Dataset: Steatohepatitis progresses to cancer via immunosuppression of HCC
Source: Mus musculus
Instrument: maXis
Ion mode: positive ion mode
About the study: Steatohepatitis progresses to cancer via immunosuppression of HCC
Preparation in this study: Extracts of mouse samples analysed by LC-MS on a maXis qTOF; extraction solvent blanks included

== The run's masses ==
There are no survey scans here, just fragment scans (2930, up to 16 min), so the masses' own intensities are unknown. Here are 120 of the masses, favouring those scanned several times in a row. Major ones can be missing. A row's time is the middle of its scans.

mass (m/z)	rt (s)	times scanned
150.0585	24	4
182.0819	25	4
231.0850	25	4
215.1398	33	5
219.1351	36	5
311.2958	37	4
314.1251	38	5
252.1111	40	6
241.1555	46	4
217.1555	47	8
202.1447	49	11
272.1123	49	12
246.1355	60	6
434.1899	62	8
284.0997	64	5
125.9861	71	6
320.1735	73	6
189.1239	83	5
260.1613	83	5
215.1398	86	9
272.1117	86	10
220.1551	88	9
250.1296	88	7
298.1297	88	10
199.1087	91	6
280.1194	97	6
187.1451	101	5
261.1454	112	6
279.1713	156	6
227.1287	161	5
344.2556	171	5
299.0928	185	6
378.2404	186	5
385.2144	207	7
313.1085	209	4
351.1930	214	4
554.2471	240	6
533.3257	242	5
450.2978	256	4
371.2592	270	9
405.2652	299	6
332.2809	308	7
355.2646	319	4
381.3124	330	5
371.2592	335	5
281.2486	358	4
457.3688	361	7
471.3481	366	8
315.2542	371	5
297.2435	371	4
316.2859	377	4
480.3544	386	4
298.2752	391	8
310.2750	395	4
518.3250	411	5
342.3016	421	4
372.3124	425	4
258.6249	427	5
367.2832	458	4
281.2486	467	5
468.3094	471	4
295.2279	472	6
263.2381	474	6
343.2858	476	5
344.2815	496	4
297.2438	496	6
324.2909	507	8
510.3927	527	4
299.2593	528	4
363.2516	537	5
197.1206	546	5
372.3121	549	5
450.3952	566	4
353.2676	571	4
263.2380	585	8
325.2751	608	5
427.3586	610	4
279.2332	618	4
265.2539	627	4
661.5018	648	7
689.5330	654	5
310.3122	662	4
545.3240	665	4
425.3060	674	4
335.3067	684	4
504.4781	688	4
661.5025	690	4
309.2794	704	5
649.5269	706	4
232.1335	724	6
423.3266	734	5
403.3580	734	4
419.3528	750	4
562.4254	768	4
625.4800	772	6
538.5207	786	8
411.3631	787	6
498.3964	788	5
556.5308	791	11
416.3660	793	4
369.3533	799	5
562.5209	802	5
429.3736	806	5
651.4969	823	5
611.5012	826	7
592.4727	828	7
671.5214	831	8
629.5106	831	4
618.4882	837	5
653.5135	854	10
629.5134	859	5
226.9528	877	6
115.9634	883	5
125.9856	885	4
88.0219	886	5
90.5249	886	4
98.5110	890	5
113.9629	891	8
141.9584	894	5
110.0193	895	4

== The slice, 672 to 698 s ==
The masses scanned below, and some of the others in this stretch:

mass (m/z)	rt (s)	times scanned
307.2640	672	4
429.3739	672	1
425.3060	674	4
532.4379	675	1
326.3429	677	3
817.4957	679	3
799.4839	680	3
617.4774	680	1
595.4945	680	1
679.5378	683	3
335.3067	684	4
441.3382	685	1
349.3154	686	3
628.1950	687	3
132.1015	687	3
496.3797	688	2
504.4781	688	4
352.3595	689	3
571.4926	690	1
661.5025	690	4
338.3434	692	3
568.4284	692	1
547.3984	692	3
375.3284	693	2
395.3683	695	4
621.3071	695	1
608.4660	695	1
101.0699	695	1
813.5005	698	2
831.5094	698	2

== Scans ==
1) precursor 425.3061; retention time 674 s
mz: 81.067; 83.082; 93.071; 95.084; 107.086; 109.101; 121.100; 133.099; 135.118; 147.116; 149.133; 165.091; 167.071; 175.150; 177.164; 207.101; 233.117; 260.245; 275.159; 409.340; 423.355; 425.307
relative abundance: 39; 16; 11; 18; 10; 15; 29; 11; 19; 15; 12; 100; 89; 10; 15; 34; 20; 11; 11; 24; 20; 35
Best ion formula, uncertain: C28H41O3+.
Annotated peaks: 107.086 C8H11+ | 109.101 C8H13+ | 121.100 C9H13+ | 147.116 C11H15+ | 149.133 C11H17+ | 165.091 C10H13O2+ | 167.071 C9H11O3+ | 177.164 C13H21+ | 207.101 C12H15O3+ | 233.117 C14H17O3+ (C14H24 lost) | 425.307 precursor

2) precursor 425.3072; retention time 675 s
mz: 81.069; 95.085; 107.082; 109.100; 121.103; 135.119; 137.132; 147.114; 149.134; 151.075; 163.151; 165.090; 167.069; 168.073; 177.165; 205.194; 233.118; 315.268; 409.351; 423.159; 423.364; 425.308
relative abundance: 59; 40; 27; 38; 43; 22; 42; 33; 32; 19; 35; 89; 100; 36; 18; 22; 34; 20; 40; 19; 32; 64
Best ion formula, uncertain: C28H41O3+. This scan alone may not settle the call.

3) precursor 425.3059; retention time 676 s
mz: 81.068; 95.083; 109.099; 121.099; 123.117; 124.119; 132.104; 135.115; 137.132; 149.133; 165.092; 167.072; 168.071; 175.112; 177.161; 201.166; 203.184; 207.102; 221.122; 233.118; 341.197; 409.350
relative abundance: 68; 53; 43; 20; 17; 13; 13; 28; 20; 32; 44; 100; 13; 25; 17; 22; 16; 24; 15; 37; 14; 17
Best ion formula, uncertain: C28H41O3+. This scan alone may not settle the call.

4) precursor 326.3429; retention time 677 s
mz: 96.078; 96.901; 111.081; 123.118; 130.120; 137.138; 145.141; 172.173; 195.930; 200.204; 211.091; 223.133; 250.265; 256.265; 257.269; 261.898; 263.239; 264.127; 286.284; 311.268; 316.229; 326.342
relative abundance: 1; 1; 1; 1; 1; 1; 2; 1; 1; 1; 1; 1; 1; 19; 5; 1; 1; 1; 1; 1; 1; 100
Composition C21H44NO+; not identified further. This scan alone may not settle the call.

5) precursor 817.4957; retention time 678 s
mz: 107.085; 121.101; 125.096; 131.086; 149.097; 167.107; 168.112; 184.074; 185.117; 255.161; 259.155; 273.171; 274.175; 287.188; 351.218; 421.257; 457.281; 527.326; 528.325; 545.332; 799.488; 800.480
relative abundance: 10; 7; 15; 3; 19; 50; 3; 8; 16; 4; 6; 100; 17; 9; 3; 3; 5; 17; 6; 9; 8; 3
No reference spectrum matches. No formula scored well. By mass alone: 149.097 C10H13O+, 125.096 C8H13O+, 121.101 C9H13+, 107.085 C8H11+.

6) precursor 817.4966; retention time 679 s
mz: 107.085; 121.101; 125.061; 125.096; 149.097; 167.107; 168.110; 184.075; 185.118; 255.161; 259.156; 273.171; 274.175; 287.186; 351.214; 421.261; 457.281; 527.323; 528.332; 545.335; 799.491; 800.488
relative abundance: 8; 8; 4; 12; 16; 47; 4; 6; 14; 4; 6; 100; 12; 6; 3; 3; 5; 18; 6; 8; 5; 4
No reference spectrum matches. No formula scored well. By mass alone: 167.107 C10H15O2+, 149.097 C10H13O+, 121.101 C9H13+, 107.085 C8H11+.

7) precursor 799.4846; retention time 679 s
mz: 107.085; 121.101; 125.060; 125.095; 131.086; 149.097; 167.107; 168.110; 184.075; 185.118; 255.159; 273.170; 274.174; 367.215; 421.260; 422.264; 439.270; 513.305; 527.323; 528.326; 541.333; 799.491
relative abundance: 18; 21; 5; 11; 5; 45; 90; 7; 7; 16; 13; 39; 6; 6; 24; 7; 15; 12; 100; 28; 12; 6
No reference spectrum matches. No formula scored well. By mass alone: 167.107 C10H15O2+, 131.086 C10H11+, 121.101 C9H13+, 107.085 C8H11+.

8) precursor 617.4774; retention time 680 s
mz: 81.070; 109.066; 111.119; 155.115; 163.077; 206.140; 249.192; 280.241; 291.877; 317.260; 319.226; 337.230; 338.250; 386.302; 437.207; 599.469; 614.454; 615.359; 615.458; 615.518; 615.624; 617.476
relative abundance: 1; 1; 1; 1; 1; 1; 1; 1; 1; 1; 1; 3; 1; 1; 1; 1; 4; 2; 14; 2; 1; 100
Best ion formula, uncertain: C36H66NaO6+.

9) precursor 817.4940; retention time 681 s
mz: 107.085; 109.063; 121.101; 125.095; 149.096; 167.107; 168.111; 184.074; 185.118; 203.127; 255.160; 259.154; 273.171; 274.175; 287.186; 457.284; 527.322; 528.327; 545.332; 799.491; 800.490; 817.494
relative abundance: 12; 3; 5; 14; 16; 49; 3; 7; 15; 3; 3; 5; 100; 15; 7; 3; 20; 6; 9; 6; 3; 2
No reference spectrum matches. No formula scored well. By mass alone: 167.107 C10H15O2+, 121.101 C9H13+, 107.085 C8H11+.

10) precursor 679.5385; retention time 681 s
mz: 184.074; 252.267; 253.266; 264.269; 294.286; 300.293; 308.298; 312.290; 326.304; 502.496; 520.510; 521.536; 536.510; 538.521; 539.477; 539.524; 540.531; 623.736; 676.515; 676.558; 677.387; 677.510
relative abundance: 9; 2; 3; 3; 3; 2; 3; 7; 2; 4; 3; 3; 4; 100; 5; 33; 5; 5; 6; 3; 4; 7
Best ion formula, uncertain: C36H76N2O7P+. Class: Organic phosphoric acids and derivatives.
Annotated peaks: 184.074 C5H15NO4P+ | 312.290 C19H38NO2+ | 502.496 C34H64NO+ | 538.521 C34H68NO3+ (C2H8NO4P lost) | 539.477 C32H63N2O4+

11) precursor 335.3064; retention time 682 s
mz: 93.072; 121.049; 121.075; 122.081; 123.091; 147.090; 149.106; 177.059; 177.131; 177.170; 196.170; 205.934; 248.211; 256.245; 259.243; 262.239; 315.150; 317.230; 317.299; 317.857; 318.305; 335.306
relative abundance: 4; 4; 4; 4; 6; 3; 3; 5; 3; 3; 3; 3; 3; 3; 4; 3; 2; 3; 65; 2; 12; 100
Best ion formula, uncertain: C21H39N2O+. This scan alone may not settle the call.

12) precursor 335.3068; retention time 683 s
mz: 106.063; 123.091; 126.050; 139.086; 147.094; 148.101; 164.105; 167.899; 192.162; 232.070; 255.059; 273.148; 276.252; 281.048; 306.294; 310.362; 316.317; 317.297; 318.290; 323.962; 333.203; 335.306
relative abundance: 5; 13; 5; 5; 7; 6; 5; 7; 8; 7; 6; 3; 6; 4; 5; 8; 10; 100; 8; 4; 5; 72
Best ion formula, uncertain: C21H39N2O+. This scan alone may not settle the call.

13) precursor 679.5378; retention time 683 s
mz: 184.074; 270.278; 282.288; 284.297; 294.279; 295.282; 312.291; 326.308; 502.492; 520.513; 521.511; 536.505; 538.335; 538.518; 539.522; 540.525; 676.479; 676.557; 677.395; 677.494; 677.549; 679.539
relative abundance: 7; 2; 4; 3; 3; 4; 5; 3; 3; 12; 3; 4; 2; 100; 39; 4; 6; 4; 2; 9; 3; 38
Composition C36H76N2O7P+; not identified further. Class: Organic phosphoric acids and derivatives.
Annotated peaks: 184.074 C5H15NO4P+ | 312.291 C19H38NO2+ | 538.518 C34H68NO3+ (C2H8NO4P lost) | 679.539 precursor

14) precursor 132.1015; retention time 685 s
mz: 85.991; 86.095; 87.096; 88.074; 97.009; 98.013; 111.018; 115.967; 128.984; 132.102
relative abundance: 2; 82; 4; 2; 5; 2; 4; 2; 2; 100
Best ion formula, uncertain: C6H14NO2+. This scan alone may not settle the call.

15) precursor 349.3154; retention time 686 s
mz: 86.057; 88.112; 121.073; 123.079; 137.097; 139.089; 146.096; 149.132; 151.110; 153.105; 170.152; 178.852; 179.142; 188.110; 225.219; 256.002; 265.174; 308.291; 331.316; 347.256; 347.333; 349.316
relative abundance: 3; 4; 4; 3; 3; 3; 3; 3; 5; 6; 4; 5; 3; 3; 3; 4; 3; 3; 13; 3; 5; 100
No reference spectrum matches. No formula scored well. By mass alone: 149.132 C11H17+, 146.096 C10H12N+, 88.112 C5H14N+.

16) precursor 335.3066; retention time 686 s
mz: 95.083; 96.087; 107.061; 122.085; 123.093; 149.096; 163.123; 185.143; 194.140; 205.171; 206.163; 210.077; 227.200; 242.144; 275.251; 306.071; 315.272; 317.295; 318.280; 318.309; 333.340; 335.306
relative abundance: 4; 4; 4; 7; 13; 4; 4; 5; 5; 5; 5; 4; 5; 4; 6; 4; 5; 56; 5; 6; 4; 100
Best ion formula, uncertain: C21H39N2O+.
Annotated peaks: 107.061 C6H7N2+ | 123.093 C7H11N2+ | 149.096 C10H13O+ (C11H26N2 lost) | 163.123 C10H15N2+ (C11H24O lost) | 205.171 C13H21N2+ (C8H18O lost) | 317.295 C21H37N2+ (H2O lost) | 318.280 C21H36NO+ (NH3 lost) | 335.306 precursor

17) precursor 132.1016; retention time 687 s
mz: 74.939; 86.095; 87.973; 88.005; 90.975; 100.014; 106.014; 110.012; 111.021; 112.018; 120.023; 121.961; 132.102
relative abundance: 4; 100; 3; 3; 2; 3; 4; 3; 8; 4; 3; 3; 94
Best ion formula, uncertain: C6H14NO2+. This scan alone may not settle the call.

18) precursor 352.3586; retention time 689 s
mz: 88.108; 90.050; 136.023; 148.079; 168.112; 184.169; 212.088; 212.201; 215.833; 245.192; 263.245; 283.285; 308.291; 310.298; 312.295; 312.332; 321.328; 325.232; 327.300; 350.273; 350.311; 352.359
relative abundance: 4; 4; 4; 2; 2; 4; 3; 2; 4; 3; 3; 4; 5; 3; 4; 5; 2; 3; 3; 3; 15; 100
Best ion formula, uncertain: C23H46NO+. This scan alone may not settle the call.

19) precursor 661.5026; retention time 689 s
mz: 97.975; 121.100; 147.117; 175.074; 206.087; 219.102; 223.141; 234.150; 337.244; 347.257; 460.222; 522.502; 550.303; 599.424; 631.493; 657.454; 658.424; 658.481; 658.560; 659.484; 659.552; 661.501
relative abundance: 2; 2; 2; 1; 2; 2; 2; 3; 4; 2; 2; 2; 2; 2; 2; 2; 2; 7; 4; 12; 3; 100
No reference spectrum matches. No formula scored well. By mass alone: 147.117 C11H15+, 121.100 C9H13+.

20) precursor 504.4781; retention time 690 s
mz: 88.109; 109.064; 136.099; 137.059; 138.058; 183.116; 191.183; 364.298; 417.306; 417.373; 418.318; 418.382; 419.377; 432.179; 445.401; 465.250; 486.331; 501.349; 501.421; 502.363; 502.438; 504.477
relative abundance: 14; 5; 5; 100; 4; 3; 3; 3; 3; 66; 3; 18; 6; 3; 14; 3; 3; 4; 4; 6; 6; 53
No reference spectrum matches. Candidate ion formulas, none certain: C33H62NO2+ 0.66. If C33H62NO2+: peaks explained: 417.373 C28H49O2+, 137.059 C8H9O2+. Mass differences fit C3H9N to 445.401.

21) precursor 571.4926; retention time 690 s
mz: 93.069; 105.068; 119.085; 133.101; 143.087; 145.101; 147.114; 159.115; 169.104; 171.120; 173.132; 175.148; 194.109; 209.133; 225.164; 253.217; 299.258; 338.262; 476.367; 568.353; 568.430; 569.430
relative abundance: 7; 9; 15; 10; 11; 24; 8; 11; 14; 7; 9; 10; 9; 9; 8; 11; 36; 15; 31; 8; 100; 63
Best ion formula, uncertain: C34H67O6+. This scan alone may not settle the call. Some main peaks are unassigned, so the spectrum may be mixed.

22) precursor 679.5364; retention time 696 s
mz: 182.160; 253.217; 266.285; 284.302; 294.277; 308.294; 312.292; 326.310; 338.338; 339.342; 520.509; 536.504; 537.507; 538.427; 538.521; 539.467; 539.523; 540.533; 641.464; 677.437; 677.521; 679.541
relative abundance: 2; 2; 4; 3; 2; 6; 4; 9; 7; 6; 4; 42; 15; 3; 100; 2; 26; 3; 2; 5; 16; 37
[M+H]+ of PE-Cer 34:0;O3, C36H75N2O7P.
Annotated peaks: 266.285 C18H36N+ | 308.294 C20H38NO+ | 520.509 C34H66NO2+ | 536.504 C34H66NO3+ | 538.521 C34H68NO3+ (C2H8NO4P lost) | 679.541 precursor

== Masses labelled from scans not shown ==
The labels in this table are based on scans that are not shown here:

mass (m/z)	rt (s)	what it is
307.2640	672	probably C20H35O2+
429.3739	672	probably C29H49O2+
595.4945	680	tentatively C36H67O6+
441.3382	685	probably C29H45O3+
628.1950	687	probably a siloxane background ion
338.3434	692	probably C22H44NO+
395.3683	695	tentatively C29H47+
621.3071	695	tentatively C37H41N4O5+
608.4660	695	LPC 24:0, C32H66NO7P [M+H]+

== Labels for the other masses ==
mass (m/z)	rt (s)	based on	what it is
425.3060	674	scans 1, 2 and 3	tentatively C28H41O3+
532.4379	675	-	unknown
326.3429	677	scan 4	probably C21H44NO+
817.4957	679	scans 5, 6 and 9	unknown
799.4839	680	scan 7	unknown
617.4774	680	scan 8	tentatively C36H66NaO6+
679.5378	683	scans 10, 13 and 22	PE-Cer 34:0;O3, C36H75N2O7P [M+H]+
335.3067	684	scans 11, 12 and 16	tentatively C21H39N2O+
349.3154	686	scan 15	unknown
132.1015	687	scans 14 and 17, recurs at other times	tentatively C6H14NO2+ (perhaps background, or a peak's tail)
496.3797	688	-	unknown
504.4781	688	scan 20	unknown
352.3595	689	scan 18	tentatively C23H46NO+
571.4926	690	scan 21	tentatively C34H67O6+ (the spectrum may be mixed)
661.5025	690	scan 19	unknown
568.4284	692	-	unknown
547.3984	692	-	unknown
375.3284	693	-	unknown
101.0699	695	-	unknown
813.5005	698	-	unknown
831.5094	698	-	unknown